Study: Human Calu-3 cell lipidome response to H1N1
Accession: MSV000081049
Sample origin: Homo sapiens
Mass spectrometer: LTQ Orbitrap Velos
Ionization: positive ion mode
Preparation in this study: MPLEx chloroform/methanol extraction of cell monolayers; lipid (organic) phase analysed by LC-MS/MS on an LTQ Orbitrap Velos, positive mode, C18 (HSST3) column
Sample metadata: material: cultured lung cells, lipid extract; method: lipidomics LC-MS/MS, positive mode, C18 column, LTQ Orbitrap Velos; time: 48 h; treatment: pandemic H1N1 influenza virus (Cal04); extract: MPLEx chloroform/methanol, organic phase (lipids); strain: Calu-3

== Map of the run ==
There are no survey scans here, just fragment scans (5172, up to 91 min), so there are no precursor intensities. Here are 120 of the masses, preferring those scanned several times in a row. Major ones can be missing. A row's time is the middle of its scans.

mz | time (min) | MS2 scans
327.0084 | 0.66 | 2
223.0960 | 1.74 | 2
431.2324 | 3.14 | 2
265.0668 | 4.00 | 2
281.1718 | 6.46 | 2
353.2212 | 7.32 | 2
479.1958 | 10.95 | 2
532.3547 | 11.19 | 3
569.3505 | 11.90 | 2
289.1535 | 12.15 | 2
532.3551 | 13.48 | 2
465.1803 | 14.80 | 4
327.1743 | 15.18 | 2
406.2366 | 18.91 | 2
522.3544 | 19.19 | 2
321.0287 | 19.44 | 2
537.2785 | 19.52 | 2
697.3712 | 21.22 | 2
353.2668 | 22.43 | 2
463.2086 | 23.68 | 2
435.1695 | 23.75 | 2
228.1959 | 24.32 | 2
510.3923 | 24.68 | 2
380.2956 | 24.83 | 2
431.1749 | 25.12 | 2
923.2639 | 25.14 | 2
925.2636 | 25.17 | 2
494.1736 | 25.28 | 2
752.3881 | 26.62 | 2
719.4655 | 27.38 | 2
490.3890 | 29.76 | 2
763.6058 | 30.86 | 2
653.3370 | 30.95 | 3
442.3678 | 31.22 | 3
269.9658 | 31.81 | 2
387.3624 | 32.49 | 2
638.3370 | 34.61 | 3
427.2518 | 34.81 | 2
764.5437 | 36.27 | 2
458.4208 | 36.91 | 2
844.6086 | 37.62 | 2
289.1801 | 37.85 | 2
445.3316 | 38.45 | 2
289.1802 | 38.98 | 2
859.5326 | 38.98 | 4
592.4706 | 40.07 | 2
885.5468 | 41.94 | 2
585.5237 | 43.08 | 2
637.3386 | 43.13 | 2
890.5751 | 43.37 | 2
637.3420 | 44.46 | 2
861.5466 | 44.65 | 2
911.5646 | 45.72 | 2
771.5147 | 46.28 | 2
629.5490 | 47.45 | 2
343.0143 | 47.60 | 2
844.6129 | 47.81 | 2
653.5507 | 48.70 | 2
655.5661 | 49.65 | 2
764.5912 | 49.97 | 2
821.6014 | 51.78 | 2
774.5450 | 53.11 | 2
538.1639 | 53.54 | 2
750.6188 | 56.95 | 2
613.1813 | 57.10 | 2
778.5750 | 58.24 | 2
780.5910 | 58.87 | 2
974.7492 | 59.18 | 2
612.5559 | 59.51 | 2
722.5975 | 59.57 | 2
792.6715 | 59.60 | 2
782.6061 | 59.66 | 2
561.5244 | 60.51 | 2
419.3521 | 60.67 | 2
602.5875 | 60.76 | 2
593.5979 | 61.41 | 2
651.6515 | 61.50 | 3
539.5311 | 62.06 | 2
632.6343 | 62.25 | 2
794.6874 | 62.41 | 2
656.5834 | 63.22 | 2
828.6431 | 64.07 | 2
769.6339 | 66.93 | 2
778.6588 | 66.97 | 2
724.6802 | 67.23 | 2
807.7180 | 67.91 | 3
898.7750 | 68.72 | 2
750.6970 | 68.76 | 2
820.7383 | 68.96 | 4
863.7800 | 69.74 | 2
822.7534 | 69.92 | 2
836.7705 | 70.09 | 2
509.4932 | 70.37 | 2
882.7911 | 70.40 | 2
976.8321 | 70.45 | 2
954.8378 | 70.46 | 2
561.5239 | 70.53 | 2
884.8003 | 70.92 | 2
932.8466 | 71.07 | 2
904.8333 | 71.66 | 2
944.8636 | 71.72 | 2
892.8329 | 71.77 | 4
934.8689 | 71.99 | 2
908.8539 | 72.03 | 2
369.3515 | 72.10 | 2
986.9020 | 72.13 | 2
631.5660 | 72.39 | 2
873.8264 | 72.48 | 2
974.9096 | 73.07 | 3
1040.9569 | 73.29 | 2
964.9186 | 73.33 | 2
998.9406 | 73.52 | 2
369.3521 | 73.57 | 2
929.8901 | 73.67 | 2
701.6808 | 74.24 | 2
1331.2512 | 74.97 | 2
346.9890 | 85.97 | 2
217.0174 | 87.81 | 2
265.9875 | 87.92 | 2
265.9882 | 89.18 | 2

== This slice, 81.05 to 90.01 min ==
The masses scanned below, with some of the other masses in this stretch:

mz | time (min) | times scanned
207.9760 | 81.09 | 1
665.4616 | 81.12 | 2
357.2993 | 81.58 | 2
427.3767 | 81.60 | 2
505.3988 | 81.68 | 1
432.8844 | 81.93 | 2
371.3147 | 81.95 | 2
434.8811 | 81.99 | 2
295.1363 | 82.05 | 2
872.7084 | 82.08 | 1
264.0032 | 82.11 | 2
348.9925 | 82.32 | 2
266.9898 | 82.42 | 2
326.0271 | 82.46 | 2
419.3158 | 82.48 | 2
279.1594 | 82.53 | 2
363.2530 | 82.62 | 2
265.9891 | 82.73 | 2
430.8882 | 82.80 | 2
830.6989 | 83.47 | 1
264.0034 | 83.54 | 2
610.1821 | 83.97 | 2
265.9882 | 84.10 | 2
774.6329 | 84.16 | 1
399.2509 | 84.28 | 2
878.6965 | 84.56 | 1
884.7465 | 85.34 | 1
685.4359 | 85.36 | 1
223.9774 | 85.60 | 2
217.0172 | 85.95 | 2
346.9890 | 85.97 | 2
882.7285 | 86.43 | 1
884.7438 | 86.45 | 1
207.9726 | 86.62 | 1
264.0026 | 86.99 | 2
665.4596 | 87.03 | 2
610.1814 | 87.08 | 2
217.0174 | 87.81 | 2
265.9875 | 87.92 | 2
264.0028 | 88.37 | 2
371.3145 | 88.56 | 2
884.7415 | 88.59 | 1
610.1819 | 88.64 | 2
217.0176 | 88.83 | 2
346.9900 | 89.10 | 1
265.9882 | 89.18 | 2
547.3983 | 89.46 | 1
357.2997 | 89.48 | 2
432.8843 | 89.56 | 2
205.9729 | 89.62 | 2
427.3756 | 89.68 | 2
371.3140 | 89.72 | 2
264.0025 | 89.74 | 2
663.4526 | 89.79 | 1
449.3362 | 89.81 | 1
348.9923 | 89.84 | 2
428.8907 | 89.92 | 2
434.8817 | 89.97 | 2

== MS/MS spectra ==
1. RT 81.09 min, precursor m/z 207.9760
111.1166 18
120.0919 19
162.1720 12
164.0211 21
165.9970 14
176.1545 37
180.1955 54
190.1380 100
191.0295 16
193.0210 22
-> No formula scored well. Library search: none.

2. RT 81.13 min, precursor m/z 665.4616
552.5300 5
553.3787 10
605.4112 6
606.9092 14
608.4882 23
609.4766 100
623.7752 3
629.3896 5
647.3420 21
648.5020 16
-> Ion formula probably C42H64O4P+. What was isolated is the M+2 isotope of that ion.

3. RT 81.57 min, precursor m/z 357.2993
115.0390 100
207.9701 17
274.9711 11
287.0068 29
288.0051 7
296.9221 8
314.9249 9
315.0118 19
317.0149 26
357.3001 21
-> Likely formula C21H40O4 ([M+H]+, ion C21H41O4+).

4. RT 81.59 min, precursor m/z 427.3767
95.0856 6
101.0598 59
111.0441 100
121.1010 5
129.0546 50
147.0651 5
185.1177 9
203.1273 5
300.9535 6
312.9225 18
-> Likely formula C26H50O4 ([M+H]+, ion C26H51O4+). Class: Fatty Acyls.
Ranked candidates for C26H50O4 [M+H]+:
  21% bis(8-methylnonyl) hexanedioate, CC(C)CCCCCCCOC(=O)CCCCC(=O)OCCCCCCCC(C)C
  8% didecyl hexanedioate, CCCCCCCCCCOC(=O)CCCCC(=O)OCCCCCCCCCC
  3% bis(5-methyl-2-propan-2-ylhexyl) hexanedioate, CC(C)CCC(COC(=O)CCCCC(=O)OCC(CCC(C)C)C(C)C)C(C)C
  68% something else
Peak assignments:
  203.1273 C10H19O4+
  185.1177 C10H17O3+
  147.0651 C6H11O4+
  129.0546 C6H9O3+
  121.1010 C9H13+
  111.0441 C6H7O2+
  101.0598 C5H9O2+
  95.0856 C7H11+

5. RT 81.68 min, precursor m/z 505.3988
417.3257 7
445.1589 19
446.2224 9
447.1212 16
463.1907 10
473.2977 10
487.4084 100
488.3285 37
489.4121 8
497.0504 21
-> Ion formula probably C30H53N2O4+. This scan alone may not settle the call. Some main peaks are unassigned, so the spectrum may be mixed.

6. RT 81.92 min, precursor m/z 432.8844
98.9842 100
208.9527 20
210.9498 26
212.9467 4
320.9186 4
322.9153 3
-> Likely inorganic or metal-containing ion.

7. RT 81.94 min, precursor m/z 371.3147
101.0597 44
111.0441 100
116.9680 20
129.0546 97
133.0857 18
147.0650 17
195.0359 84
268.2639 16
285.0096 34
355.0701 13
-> [M+H]+ of C22H42O4; a weak lead is Di(2-ethylhexyl) adipate, CCCCC(CC)COC(=O)CCCCC(=O)OCC(CC)CCCC or something close to it. Class: Fatty Acyls.
Ranked candidates for C22H42O4 [M+H]+:
  38% Di(2-ethylhexyl) adipate, CCCCC(CC)COC(=O)CCCCC(=O)OCC(CC)CCCC
  5% Dioctyl adipate, CCCCCCCCOC(=O)CCCCC(=O)OCCCCCCCC
  57% something else
Peak assignments:
  147.0650 C6H11O4+
  129.0546 C6H9O3+
  111.0441 C6H7O2+
  101.0597 C5H9O2+

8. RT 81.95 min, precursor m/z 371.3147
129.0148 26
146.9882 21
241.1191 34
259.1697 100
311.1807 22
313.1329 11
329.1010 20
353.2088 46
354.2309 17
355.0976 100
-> Ion formula C22H43O4+; adduct and structure open. This scan alone may not settle the call. Some main peaks are unassigned, so the spectrum may be mixed.

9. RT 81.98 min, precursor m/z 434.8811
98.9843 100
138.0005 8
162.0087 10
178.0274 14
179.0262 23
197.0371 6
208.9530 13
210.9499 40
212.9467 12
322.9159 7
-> Likely inorganic or metal-containing ion.

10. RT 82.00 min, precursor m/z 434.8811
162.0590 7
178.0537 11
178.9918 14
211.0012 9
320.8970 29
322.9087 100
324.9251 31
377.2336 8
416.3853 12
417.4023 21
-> Likely inorganic or metal-containing ion. This scan alone may not settle the call.

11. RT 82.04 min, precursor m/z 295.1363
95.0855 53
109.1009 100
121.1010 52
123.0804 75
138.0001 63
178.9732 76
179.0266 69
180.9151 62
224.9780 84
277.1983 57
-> By mass alone: 121.1010 C9H13+, 109.1009 C8H13+, 95.0855 C7H11+. No formula scored well. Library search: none.

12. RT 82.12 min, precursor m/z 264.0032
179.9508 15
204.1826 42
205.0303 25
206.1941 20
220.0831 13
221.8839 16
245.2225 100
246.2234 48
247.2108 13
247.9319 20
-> Ion formula probably C4H12NO8P2+.

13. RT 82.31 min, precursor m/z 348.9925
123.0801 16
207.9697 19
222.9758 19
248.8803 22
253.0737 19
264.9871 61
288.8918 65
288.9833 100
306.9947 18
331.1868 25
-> Likely inorganic or metal-containing ion.

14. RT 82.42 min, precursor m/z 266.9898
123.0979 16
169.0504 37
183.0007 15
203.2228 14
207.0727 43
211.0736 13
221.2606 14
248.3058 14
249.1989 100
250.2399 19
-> Likely inorganic or metal-containing ion. This scan alone may not settle the call.

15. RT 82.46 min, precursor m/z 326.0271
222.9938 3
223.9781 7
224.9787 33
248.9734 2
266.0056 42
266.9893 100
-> Likely inorganic or metal-containing ion. This scan alone may not settle the call.

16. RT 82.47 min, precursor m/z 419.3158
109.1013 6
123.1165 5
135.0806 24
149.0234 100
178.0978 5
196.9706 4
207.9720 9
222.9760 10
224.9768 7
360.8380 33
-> Likely formula C26H42O4 ([M+H]+, ion C26H43O4+). This scan alone may not settle the call.
Peak assignments:
  149.0234 C8H5O3+
  135.0806 C9H11O+
  123.1165 C9H15+
  109.1013 C8H13+

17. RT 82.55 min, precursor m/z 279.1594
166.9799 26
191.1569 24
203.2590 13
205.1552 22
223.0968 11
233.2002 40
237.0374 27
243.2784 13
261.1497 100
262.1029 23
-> Ion formula C16H23O4+; adduct and structure open.

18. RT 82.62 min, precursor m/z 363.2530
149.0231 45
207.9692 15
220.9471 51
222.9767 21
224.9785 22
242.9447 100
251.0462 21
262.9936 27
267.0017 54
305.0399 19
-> Ion formula probably C22H35O4+. Some main peaks are unassigned, so the spectrum may be mixed.

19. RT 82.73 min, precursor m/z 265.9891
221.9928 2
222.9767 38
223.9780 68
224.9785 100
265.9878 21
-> Likely inorganic or metal-containing ion.

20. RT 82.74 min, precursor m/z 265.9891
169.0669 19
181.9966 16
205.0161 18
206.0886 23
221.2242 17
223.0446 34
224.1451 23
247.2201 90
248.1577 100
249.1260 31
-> Likely inorganic or metal-containing ion. This scan alone may not settle the call.

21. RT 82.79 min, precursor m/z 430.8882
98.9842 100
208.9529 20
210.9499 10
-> Likely inorganic or metal-containing ion.

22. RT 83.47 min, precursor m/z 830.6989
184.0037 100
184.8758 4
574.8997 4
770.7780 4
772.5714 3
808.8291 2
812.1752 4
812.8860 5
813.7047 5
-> Ion formula probably C48H97NO7P+.

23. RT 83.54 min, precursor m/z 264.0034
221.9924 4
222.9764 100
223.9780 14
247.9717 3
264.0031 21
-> Likely inorganic or metal-containing ion.

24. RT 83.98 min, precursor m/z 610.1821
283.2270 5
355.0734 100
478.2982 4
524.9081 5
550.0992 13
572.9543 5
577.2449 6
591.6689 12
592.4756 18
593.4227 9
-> Likely siloxane background ion. This scan alone may not settle the call.

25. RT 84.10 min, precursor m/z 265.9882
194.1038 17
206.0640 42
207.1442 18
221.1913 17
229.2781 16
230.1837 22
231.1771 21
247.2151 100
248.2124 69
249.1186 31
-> Likely inorganic or metal-containing ion. This scan alone may not settle the call.

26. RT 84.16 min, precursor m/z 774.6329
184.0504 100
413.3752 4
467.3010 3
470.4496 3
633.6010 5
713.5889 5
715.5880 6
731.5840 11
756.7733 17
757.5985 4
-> Tentatively the lipid PC O-36:1 (C44H88NO7P, [M+H]+). This scan alone may not settle the call.

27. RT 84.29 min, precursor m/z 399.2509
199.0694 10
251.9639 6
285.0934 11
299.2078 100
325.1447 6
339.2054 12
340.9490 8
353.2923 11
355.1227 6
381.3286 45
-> Ion formula probably C18H40O7P+.

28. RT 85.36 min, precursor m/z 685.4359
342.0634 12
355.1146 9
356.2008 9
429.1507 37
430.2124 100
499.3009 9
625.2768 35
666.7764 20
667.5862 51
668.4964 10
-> Ion formula C42H63NaO4P+; adduct and structure open. This ion alone may not settle the call.

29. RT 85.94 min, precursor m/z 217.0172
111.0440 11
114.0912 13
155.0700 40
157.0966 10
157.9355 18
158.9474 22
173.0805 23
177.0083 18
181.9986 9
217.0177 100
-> No formula scored well. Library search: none.

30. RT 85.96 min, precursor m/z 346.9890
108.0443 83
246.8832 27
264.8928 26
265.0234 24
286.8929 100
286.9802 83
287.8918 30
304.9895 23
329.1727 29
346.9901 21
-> No formula scored well. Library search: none.

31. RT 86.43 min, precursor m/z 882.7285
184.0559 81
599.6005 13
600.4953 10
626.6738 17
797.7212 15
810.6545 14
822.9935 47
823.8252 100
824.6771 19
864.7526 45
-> Ion formula probably C52H101NO7P+. This ion alone may not settle the call.

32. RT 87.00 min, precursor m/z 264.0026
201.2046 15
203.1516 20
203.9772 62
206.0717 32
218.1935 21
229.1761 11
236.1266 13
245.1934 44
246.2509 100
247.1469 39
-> Likely inorganic or metal-containing ion. This scan alone may not settle the call.

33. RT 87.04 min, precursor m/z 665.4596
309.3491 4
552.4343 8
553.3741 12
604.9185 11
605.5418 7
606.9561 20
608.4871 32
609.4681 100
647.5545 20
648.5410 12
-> Ion formula probably C42H64O4P+. What was isolated is the M+2 isotope of that ion.

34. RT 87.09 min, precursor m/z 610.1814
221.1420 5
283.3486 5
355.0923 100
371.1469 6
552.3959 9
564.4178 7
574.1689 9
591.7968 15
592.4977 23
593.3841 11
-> Likely siloxane background ion. This scan alone may not settle the call.

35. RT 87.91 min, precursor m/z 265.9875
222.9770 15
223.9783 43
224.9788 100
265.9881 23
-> Likely inorganic or metal-containing ion.

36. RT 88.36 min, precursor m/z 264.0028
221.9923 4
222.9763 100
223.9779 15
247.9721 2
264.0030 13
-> Likely inorganic or metal-containing ion.

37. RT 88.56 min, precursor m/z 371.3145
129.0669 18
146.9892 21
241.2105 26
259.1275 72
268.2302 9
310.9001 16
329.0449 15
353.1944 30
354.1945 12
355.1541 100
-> Ion formula C22H43O4+; adduct and structure open. This scan alone may not settle the call. Some main peaks are unassigned, so the spectrum may be mixed.

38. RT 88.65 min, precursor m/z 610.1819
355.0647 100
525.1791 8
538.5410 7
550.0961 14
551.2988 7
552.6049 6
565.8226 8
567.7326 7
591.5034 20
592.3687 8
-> Likely siloxane background ion. This scan alone may not settle the call.

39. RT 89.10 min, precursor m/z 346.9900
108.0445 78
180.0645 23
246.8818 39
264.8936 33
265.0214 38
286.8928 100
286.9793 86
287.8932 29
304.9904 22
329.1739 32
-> By mass alone: 108.0445 C6H6NO+. No formula scored well. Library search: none.

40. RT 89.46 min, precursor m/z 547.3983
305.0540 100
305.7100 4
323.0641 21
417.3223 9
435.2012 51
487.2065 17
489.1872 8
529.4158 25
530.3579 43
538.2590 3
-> Ion formula probably C33H55O6+. This scan alone may not settle the call. Some main peaks are unassigned, so the spectrum may be mixed.

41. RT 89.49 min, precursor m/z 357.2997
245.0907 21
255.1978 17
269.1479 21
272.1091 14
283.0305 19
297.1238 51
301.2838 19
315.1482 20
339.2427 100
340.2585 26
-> Ion formula probably C21H41O4+. This scan alone may not settle the call.

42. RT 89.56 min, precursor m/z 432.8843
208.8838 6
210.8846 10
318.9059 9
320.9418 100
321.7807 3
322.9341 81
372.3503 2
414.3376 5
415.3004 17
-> Likely inorganic or metal-containing ion. This scan alone may not settle the call.

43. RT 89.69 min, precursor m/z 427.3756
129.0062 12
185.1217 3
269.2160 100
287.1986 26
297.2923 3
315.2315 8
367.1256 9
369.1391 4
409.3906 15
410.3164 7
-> Ion formula C26H51O4+; adduct and structure open. This scan alone may not settle the call. Some main peaks are unassigned, so the spectrum may be mixed.

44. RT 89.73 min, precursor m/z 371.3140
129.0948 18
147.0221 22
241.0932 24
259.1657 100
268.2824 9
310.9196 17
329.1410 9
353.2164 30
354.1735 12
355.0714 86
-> Ion formula C22H43O4+; adduct and structure open. This scan alone may not settle the call. Some main peaks are unassigned, so the spectrum may be mixed.

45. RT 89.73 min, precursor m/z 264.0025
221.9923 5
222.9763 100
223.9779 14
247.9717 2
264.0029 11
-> Likely inorganic or metal-containing ion.

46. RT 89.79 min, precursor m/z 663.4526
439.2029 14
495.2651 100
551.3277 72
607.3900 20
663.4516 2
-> [M+H]+ of C42H63O4P, probably Tris(2,4-di-tert-butylphenyl)phosphate, CC(C)(C)c1ccc(OP(=O)(Oc2ccc(C(C)(C)C)cc2C(C)(C)C)Oc2ccc(C(C)(C)C)cc2C(C)(C)C)c(C(C)(C)C)c1. Class: Organic phosphoric acids and derivatives.
Ranked candidates for C42H63O4P [M+H]+:
  80% Tris(2,4-di-tert-butylphenyl)phosphate, CC(C)(C)c1ccc(OP(=O)(Oc2ccc(C(C)(C)C)cc2C(C)(C)C)Oc2ccc(C(C)(C)C)cc2C(C)(C)C)c(C(C)(C)C)c1
  4% tris(3,5-ditert-butylphenyl) phosphate, CC(C)(C)c1cc(OP(=O)(Oc2cc(C(C)(C)C)cc(C(C)(C)C)c2)Oc2cc(C(C)(C)C)cc(C(C)(C)C)c2)cc(C(C)(C)C)c1
  16% something else
Peak assignments:
  663.4516 C42H64O4P+ precursor
  607.3900 C38H56O4P+ (loss of C4H8)
  551.3277 C34H48O4P+
  495.2651 C30H40O4P+
  439.2029 C26H32O4P+

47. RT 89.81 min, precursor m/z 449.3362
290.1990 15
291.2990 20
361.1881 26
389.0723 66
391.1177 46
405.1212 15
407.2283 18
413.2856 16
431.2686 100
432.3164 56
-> Ion formula probably C26H45N2O4+. This scan alone may not settle the call.

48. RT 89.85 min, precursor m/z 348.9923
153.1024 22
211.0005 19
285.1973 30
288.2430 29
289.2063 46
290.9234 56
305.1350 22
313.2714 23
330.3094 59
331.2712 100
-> Likely inorganic or metal-containing ion. This scan alone may not settle the call.

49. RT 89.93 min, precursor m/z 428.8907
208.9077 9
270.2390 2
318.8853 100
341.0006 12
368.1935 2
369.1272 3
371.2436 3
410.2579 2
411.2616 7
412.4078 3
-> Ion formula C9H16Cl6O4P+; adduct and structure open. This scan alone may not settle the call.

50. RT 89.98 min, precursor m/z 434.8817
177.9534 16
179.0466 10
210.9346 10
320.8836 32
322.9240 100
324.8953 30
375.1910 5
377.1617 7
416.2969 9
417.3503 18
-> Likely inorganic or metal-containing ion. This scan alone may not settle the call.

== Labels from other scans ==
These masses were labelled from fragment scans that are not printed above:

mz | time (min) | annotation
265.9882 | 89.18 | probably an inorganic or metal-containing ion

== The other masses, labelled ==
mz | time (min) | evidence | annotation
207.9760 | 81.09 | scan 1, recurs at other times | unknown (perhaps background, or a peak's tail)
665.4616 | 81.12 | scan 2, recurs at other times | perhaps an isotope peak of C42H64O4P+ (perhaps background, or a peak's tail)
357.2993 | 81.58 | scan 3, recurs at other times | probably C21H40O4 [M+H]+ (perhaps background, or a peak's tail)
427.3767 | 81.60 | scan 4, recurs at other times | probably C26H50O4 [M+H]+ (perhaps background, or a peak's tail)
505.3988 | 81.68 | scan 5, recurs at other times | tentatively C30H53N2O4+ (the spectrum may be mixed) (perhaps background, or a peak's tail)
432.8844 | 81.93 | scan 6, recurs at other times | probably an inorganic or metal-containing ion (perhaps background, or a peak's tail)
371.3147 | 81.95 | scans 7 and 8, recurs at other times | tentatively Di(2-ethylhexyl) adipate or an isomer, C22H42O4 [M+H]+, usually a lab contaminant (perhaps background, or a peak's tail)
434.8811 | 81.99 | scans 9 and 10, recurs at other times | probably an inorganic or metal-containing ion (perhaps background, or a peak's tail)
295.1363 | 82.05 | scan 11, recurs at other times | unknown (perhaps background, or a peak's tail)
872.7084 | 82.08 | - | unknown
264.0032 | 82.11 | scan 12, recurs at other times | tentatively C4H12NO8P2+ (perhaps background, or a peak's tail)
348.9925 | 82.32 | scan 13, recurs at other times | probably an inorganic or metal-containing ion (perhaps background, or a peak's tail)
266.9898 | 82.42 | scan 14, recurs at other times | probably an inorganic or metal-containing ion (perhaps background, or a peak's tail)
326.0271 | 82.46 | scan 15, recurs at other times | probably an inorganic or metal-containing ion (perhaps background, or a peak's tail)
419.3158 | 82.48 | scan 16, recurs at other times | probably C26H42O4 [M+H]+ (perhaps background, or a peak's tail)
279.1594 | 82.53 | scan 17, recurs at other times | probably C16H23O4+ (perhaps background, or a peak's tail)
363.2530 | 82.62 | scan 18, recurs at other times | tentatively C22H35O4+ (the spectrum may be mixed) (perhaps background, or a peak's tail)
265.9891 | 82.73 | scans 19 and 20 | probably an inorganic or metal-containing ion
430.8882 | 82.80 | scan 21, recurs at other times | probably an inorganic or metal-containing ion (perhaps background, or a peak's tail)
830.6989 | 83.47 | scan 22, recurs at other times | tentatively C48H97NO7P+ (perhaps background, or a peak's tail)
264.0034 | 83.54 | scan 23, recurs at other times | probably an inorganic or metal-containing ion (perhaps background, or a peak's tail)
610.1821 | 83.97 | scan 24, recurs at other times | probably a siloxane background ion (perhaps background, or a peak's tail)
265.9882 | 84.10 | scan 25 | probably an inorganic or metal-containing ion
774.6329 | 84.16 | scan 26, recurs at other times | tentatively PC O-36:1, C44H88NO7P [M+H]+ (perhaps background, or a peak's tail)
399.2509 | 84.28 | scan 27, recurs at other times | tentatively C18H40O7P+ (perhaps background, or a peak's tail)
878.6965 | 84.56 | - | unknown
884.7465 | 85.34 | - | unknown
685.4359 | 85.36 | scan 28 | probably C42H63NaO4P+
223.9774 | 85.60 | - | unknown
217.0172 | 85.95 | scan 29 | unknown
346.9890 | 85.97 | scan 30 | unknown
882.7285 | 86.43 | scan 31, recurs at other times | tentatively C52H101NO7P+ (perhaps background, or a peak's tail)
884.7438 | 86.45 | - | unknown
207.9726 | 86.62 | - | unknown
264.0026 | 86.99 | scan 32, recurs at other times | probably an inorganic or metal-containing ion (perhaps background, or a peak's tail)
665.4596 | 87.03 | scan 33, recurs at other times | perhaps an isotope peak of C42H64O4P+ (perhaps background, or a peak's tail)
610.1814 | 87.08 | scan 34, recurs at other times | probably a siloxane background ion (perhaps background, or a peak's tail)
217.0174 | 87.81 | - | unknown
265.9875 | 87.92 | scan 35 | probably an inorganic or metal-containing ion
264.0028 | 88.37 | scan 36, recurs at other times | probably an inorganic or metal-containing ion (perhaps background, or a peak's tail)
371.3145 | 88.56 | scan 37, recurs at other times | probably C22H43O4+ (the spectrum may be mixed) (perhaps background, or a peak's tail)
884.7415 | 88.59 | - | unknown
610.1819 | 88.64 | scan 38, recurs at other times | probably a siloxane background ion (perhaps background, or a peak's tail)
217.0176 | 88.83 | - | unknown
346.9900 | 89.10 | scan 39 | unknown
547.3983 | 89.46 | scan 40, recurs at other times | tentatively C33H55O6+ (the spectrum may be mixed) (perhaps background, or a peak's tail)
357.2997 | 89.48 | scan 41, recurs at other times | tentatively C21H41O4+ (perhaps background, or a peak's tail)
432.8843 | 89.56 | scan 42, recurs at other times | probably an inorganic or metal-containing ion (perhaps background, or a peak's tail)
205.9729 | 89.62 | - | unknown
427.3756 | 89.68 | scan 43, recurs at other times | probably C26H51O4+ (the spectrum may be mixed) (perhaps background, or a peak's tail)
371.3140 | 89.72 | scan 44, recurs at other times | probably C22H43O4+ (the spectrum may be mixed) (perhaps background, or a peak's tail)
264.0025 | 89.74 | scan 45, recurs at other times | probably an inorganic or metal-containing ion (perhaps background, or a peak's tail)
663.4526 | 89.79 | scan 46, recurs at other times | likely Tris(2,4-di-tert-butylphenyl)phosphate, C42H63O4P [M+H]+, usually a lab contaminant (perhaps background, or a peak's tail)
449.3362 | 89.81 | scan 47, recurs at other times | tentatively C26H45N2O4+ (perhaps background, or a peak's tail)
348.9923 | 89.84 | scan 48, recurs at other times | probably an inorganic or metal-containing ion (perhaps background, or a peak's tail)
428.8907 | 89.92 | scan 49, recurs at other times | probably C9H16Cl6O4P+ (perhaps background, or a peak's tail)
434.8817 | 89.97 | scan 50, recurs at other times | probably an inorganic or metal-containing ion (perhaps background, or a peak's tail)